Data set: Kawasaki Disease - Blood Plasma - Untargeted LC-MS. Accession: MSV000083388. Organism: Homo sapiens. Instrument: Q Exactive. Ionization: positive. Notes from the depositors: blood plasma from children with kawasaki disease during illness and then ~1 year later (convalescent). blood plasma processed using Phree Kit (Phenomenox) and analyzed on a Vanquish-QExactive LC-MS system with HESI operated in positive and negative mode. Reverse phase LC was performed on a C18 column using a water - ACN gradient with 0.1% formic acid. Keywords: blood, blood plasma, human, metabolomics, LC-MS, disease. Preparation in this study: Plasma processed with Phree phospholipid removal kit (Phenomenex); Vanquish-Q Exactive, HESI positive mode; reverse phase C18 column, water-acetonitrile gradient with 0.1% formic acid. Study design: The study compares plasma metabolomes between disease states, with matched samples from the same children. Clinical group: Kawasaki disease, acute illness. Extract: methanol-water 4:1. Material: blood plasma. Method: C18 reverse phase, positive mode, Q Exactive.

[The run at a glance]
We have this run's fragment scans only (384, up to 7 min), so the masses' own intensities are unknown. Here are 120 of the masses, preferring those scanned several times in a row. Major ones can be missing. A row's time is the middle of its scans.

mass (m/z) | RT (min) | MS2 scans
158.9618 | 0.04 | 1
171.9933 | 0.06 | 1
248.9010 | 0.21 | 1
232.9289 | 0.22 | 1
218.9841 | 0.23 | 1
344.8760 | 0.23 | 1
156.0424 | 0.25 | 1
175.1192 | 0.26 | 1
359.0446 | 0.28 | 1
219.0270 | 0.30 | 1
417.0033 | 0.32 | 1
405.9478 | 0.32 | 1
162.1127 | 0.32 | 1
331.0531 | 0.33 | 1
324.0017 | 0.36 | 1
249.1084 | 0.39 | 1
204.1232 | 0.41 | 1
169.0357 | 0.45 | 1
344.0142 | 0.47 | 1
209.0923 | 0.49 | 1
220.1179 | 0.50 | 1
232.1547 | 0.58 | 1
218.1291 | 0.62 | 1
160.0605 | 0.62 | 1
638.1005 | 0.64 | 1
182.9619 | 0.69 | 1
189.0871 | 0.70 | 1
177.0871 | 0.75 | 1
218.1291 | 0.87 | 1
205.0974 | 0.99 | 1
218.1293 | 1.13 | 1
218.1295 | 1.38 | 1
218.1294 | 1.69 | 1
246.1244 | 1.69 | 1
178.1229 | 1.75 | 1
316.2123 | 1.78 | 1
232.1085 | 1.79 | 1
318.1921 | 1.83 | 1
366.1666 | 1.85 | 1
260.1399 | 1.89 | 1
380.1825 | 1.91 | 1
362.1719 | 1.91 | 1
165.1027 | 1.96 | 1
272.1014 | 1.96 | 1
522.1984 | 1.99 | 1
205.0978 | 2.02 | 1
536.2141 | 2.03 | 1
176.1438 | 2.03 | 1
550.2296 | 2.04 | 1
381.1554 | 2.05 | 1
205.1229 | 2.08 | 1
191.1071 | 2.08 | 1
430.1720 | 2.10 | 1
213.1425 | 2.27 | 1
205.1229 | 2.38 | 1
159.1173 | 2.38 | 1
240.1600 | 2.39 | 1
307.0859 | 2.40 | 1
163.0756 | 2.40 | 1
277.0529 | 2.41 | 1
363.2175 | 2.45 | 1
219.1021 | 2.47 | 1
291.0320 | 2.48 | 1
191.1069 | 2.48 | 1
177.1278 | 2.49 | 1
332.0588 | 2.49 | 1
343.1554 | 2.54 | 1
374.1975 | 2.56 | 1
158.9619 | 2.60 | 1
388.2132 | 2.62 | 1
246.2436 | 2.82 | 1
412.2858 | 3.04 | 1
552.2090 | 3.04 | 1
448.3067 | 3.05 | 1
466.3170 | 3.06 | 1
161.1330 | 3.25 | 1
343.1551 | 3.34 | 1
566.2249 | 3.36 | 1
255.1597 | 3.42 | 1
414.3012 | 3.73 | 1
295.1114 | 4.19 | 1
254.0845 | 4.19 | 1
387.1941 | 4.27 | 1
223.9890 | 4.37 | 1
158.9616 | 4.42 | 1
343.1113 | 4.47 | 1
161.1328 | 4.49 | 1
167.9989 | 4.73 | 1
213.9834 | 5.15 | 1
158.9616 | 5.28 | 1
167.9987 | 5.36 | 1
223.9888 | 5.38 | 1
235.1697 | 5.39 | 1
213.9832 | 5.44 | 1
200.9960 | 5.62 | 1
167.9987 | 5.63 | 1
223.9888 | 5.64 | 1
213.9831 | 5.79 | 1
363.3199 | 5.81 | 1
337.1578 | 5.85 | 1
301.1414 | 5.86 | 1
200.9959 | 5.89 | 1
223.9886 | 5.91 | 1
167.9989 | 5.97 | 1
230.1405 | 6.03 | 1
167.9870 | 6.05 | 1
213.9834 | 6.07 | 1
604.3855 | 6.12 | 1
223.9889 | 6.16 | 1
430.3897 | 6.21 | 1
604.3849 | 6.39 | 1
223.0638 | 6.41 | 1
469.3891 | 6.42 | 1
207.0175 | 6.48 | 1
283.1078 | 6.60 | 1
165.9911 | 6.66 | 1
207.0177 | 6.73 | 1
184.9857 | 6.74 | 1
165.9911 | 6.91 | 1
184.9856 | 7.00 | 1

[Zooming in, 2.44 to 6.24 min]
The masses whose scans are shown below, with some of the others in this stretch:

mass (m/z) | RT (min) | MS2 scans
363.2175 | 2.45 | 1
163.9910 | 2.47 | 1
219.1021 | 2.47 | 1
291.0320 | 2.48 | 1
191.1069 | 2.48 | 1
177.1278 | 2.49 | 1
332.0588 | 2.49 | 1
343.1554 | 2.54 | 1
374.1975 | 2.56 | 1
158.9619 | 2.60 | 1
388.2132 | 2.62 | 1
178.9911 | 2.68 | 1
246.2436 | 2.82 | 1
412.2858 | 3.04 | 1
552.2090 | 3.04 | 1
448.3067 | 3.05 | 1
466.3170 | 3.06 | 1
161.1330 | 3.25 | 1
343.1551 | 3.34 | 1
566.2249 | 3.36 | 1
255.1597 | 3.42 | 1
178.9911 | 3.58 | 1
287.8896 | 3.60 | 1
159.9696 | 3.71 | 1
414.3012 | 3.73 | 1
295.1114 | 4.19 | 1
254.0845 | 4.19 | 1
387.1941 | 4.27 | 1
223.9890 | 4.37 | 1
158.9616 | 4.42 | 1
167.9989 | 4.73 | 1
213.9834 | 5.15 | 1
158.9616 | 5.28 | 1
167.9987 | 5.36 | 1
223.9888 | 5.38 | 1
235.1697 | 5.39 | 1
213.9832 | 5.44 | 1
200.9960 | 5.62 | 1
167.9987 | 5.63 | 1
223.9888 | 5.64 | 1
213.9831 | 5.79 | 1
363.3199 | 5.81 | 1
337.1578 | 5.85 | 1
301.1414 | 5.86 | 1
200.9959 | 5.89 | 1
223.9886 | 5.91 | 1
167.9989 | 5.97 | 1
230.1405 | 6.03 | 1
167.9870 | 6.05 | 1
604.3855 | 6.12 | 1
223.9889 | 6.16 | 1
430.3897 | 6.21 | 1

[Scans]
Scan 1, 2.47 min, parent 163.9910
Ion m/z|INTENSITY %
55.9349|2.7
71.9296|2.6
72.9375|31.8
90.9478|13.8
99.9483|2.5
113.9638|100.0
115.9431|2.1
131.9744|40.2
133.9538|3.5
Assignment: Reads as inorganic or metal-containing ion.

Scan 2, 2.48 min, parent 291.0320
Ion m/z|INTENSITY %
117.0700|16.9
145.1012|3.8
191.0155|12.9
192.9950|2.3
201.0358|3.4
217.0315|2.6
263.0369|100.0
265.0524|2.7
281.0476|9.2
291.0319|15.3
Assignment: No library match. Formula candidates: C14H11O5S+, score 0.38. Precursor loses CO to 263.0369.

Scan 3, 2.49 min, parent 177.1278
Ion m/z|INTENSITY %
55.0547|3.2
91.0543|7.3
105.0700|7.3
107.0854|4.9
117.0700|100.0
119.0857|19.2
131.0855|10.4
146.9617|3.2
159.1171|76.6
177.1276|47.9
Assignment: The ion is C12H17O+.
Assigned peaks:
m/z 91.0543 C7H7+ (C5H10O lost)
m/z 105.0700 C8H9+ (C4H8O lost)
m/z 107.0854 C8H11+ (C4H6O lost)
m/z 117.0700 C9H9+ (C3H8O lost)
m/z 119.0857 C9H11+ (C3H6O lost)
m/z 131.0855 C10H11+ (C2H6O lost)
m/z 159.1171 C12H15+ (H2O lost)
m/z 177.1276 precursor

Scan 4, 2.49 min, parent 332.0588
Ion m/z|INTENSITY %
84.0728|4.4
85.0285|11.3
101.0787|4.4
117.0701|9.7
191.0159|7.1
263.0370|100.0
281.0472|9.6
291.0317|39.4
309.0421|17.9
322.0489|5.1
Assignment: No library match. Formula candidates: C16H14NO5S+, score 0.83. If right, neutral C16H13NO5S, [M+H]+. Assuming C16H14NO5S+: fragments: 291.0317 C14H11O5S+, 263.0370 C13H11O4S+, 191.0159 C10H7O2S+, 117.0701 C9H9+, 85.0285 C4H5O2+.

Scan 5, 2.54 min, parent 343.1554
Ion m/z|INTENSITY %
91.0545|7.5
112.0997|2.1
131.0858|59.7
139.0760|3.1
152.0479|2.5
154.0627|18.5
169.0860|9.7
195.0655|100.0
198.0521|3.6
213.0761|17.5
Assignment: The ion is C20H23O5+. Class: Benzene and substituted derivatives.
Assigned peaks:
m/z 91.0545 C7H7+
m/z 131.0858 C10H11+
m/z 154.0627 C8H10O3+•
m/z 169.0860 C9H13O3+
m/z 195.0655 C10H11O4+
m/z 213.0761 C10H13O5+
Possible structures for C20H22O5 [M+H]+ (probability):
[(Z)-2-phenylbut-1-enyl] 3,4,5-trimethoxybenzoate, CCC(=COC(=O)c1cc(OC)c(OC)c(OC)c1)c1ccccc1 0.06
1,2,3,4-tetrahydronaphthalen-2-yl 3,4,5-trimethoxybenzoate, COc1cc(C(=O)OC2CCc3ccccc3C2)cc(OC)c1OC 0.04
other 0.90

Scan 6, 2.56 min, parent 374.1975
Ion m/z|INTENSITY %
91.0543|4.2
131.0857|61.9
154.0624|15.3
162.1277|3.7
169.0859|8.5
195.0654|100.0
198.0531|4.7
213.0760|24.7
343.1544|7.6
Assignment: The ion is C21H28NO5+. Class: Benzene and substituted derivatives.
Assigned peaks:
m/z 91.0543 C7H7+
m/z 131.0857 C10H11+
m/z 154.0624 C8H10O3+•
m/z 169.0859 C9H13O3+
m/z 195.0654 C10H11O4+
m/z 213.0760 C10H13O5+
m/z 343.1544 C20H23O5+ (CH5N lost)

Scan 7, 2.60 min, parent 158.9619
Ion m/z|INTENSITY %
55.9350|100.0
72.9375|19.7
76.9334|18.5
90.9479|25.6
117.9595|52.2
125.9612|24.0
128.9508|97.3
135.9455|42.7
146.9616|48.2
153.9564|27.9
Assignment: Reads as salt cluster ion.

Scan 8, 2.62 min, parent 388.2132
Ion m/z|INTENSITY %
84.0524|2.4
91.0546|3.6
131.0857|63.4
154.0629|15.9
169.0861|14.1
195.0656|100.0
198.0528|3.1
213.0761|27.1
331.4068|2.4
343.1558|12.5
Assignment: Trimebutine, C22H29NO5, [M+H]+, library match (level 2). SMILES O(CC(CC)(c1ccccc1)N(C)C)C(=O)c1cc(OC)c(OC)c(OC)c1. Belongs to Benzene and substituted derivatives.
Assigned peaks:
m/z 131.0857 C10H11+
m/z 154.0629 C8H10O3+•
m/z 169.0861 C9H13O3+ (piece *c1cc(OC)c(OC)c(OC)c1)
m/z 195.0656 C10H11O4+ (piece *C(=O)c1cc(OC)c(OC)c(OC)c1)
m/z 213.0761 C10H13O5+ (piece *OC(=O)c1cc(OC)c(OC)c(OC)c1)
m/z 343.1558 C20H23O5+ (C2H7N lost)

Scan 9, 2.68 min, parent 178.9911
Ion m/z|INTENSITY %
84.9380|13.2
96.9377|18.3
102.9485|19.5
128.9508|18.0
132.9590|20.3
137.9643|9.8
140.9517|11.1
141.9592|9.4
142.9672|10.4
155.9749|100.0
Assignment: Reads as inorganic or metal-containing ion.

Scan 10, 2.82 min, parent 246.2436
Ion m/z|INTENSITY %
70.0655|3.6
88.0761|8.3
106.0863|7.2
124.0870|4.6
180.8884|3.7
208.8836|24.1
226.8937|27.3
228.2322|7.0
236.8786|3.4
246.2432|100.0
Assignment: The ion is C14H32NO2+.

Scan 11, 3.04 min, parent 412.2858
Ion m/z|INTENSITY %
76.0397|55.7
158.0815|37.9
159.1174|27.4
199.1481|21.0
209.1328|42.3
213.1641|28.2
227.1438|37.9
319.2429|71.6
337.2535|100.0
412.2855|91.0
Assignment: The ion is C26H38NO3+. Class: Steroids and steroid derivatives. May be an in-source fragment.
Assigned peaks:
m/z 76.0397 C2H6NO2+
m/z 158.0815 C7H12NO3+
m/z 159.1174 C12H15+
m/z 199.1481 C15H19+
m/z 209.1328 C16H17+
m/z 213.1641 C16H21+
m/z 227.1438 C16H19O+
m/z 319.2429 C24H31+ (C2H7NO3 lost)
m/z 337.2535 C24H33O+ (C2H5NO2 lost)
m/z 412.2855 precursor

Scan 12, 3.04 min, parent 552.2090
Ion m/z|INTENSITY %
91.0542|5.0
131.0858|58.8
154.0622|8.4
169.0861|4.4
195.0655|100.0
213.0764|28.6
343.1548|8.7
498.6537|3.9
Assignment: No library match. Formula candidates: C26H34NO12+, score 0.80. If right, neutral C26H30O12, [M+NH4]+. Assuming C26H34NO12+: fragment formulas: 343.1548 C20H23O5+, 213.0764 C10H13O5+, 195.0655 C10H11O4+, 169.0861 C9H13O3+, 131.0858 C10H11+, 91.0542 C7H7+.

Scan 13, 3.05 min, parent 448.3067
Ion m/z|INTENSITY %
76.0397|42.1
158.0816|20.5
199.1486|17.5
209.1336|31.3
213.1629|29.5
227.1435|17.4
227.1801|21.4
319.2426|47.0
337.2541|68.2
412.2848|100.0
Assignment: Putatively glycocholic acid (C26H43NO6, [M+H-H2O]+): CC(CCC(=O)NCC(=O)O)C1CCC2C3C(O)CC4CC(O)CCC4(C)C3CC(O)C12C. Compound class: Lipids and lipid-like molecules / Steroids and steroid derivatives.
Assigned peaks:
m/z 76.0397 C2H6NO2+
m/z 158.0816 C7H12NO3+ (piece *C(C)CCC(=O)NCC(=O)O)
m/z 199.1486 C15H19+
m/z 209.1336 C16H17+
m/z 227.1435 C16H19O+
m/z 227.1801 C17H23+
m/z 319.2426 C24H31+
m/z 337.2541 C24H33O+
m/z 412.2848 C26H38NO3+ (2 H2O lost)

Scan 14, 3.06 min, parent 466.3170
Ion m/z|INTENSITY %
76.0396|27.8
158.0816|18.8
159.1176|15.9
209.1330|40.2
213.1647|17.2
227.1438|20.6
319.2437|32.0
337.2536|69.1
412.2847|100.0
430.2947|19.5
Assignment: Appears at about the same time as scan 13, and together they fit one molecule, C26H43NO6, as [M+H-H2O]+ there and [M+H]+ here. [M+H]+ of C26H43NO6. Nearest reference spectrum glycocholic acid, CC(CCC(=O)NCC(=O)O)C1CCC2C3C(O)CC4CC(O)CCC4(C)C3CC(O)C12C; the fit is partial, so an isomer is as likely. (Steroids and steroid derivatives).
Assigned peaks:
m/z 76.0396 C2H6NO2+
m/z 158.0816 C7H12NO3+
m/z 159.1176 C12H15+
m/z 209.1330 C16H17+
m/z 213.1647 C16H21+
m/z 227.1438 C16H19O+
m/z 319.2437 C24H31+
m/z 337.2536 C24H33O+
m/z 412.2847 C26H38NO3+ (3 H2O lost)
m/z 430.2947 C26H40NO4+ (2 H2O lost)

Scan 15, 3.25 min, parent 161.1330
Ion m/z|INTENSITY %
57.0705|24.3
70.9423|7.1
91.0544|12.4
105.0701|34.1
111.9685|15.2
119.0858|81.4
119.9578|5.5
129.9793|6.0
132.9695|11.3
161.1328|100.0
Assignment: The ion is C12H17+. Class: Benzene and substituted derivatives.
Assigned peaks:
m/z 57.0705 C4H9+
m/z 91.0544 C7H7+ (C5H10 lost)
m/z 105.0701 C8H9+ (C4H8 lost)
m/z 119.0858 C9H11+ (C3H6 lost)
m/z 161.1328 precursor
Possible structures (probability):
1-[4-(2-methylpropyl)phenyl]ethan-1-ol, CC(C)Cc1ccc(C(C)O)cc1 as [M+H-H2O]+ 0.20
1-ethenyl-4-(2-methylpropyl)benzene, C=Cc1ccc(CC(C)C)cc1 as [M+H]+ 0.03
other 0.77

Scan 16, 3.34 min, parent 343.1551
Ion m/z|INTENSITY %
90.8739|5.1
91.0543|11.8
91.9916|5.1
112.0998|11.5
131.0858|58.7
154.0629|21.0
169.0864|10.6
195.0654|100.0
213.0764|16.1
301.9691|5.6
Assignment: The ion is C20H23O5+. Class: Benzene and substituted derivatives.
Assigned peaks:
m/z 91.0543 C7H7+
m/z 131.0858 C10H11+
m/z 154.0629 C8H10O3+•
m/z 169.0864 C9H13O3+
m/z 195.0654 C10H11O4+
m/z 213.0764 C10H13O5+

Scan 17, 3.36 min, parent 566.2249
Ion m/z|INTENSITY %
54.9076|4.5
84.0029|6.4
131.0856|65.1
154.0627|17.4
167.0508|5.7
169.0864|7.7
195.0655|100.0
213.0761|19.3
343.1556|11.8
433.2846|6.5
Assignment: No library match. Formula candidates: C28H40NO7S2+, score 0.49.

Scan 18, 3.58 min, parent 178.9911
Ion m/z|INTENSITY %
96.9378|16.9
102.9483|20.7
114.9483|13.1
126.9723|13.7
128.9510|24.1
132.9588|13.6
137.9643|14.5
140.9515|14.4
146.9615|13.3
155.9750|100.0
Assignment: Reads as inorganic or metal-containing ion.

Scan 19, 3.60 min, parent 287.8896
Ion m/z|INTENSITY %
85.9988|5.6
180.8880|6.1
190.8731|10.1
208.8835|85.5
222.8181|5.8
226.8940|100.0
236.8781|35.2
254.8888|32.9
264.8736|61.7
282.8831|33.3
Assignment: Reads as inorganic or metal-containing ion.

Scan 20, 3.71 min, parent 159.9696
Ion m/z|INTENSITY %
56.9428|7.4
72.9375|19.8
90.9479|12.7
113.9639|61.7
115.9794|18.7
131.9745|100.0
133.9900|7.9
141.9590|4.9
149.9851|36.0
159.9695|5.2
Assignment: Reads as inorganic or metal-containing ion.

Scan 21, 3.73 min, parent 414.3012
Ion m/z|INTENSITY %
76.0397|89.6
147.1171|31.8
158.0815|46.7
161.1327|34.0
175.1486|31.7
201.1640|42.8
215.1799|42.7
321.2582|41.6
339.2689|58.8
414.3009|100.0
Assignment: Putatively Glycoursodeoxycholic acid (C26H43NO5, [M+H-2H2O]+): CC(CCC(=O)NCC(=O)O)C1CCC2C3C(O)CC4CC(O)CCC4(C)C3CCC12C. (Lipids and lipid-like molecules > Steroids and steroid derivatives).
Assigned peaks:
m/z 76.0397 C2H6NO2+
m/z 147.1171 C11H15+
m/z 158.0815 C7H12NO3+ (piece *C(C)CCC(=O)NCC(=O)O)
m/z 161.1327 C12H17+
m/z 175.1486 C13H19+
m/z 201.1640 C15H21+
m/z 215.1799 C16H23+
m/z 321.2582 C24H33+ (C2H7NO3 lost)
m/z 339.2689 C24H35O+ (C2H5NO2 lost)
m/z 414.3009 precursor

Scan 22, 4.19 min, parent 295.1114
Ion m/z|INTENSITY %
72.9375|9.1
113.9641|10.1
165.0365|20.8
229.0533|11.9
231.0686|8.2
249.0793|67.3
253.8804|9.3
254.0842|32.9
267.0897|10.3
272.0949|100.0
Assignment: Probably not a sample metabolite as such: iron adduct ion, FeC13H23N2O2+.

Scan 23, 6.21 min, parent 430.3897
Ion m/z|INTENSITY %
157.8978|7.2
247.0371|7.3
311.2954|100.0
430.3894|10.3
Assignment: The ion is C25H52NO4+.
Assigned peaks:
m/z 311.2954 C20H39O2+
m/z 430.3894 precursor

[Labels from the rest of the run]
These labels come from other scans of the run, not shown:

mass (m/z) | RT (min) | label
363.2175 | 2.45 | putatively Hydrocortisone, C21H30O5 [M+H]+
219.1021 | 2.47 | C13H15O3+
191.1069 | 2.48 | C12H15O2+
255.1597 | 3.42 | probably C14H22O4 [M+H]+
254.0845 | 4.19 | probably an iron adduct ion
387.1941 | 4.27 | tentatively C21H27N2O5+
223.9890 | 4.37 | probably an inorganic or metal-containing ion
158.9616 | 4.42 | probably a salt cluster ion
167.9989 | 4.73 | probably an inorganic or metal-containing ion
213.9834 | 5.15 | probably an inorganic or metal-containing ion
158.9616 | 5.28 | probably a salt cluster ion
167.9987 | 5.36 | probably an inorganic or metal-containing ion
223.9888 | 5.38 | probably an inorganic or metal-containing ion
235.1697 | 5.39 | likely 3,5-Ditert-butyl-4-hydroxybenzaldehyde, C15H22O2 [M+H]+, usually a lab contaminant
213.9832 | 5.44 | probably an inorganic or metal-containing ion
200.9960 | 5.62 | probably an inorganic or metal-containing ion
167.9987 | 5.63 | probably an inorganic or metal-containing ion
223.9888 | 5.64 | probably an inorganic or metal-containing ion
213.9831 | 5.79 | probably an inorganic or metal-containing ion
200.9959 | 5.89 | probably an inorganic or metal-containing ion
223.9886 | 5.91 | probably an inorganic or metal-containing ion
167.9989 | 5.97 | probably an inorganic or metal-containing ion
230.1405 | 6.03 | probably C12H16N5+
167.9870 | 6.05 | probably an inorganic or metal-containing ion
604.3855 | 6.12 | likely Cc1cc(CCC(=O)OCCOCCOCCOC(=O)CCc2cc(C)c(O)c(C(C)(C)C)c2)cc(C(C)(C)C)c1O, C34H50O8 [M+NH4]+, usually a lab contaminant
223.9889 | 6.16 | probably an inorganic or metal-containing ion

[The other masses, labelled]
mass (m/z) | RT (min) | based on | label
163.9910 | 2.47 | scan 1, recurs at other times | probably an inorganic or metal-containing ion (perhaps background, or a peak's tail)
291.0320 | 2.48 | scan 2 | no label
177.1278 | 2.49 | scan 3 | C12H17O+
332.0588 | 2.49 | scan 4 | no label
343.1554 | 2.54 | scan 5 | C20H23O5+
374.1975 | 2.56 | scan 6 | C21H28NO5+
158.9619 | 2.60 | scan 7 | probably a salt cluster ion
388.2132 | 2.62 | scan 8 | putatively Trimebutine, C22H29NO5 [M+H]+
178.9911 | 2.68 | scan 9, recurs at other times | probably an inorganic or metal-containing ion (perhaps background, or a peak's tail)
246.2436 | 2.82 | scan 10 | probably C14H32NO2+
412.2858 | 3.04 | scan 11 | C26H38NO3+
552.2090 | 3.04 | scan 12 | no label
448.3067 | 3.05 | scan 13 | putatively glycocholic acid, C26H43NO6 [M+H-H2O]+
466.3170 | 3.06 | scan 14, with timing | probably [M+H]+ of the molecule that gives 448.3067 (putatively glycocholic acid)
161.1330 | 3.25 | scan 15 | C12H17+
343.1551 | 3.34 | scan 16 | C20H23O5+
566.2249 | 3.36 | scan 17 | no label
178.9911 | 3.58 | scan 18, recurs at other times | probably an inorganic or metal-containing ion (perhaps background, or a peak's tail)
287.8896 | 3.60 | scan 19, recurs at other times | probably an inorganic or metal-containing ion (perhaps background, or a peak's tail)
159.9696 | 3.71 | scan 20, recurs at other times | probably an inorganic or metal-containing ion (perhaps background, or a peak's tail)
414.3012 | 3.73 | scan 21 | putatively Glycoursodeoxycholic acid, C26H43NO5 [M+H-2H2O]+
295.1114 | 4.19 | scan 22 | probably an iron adduct ion
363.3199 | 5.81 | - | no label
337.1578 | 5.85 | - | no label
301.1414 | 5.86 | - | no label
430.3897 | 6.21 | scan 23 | C25H52NO4+

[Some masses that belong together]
- At 3.05 min, 2 masses probably come from one molecule, putatively glycocholic acid (C26H43NO6): 448.3067 [M+H-H2O]+ and 466.3170 [M+H]+.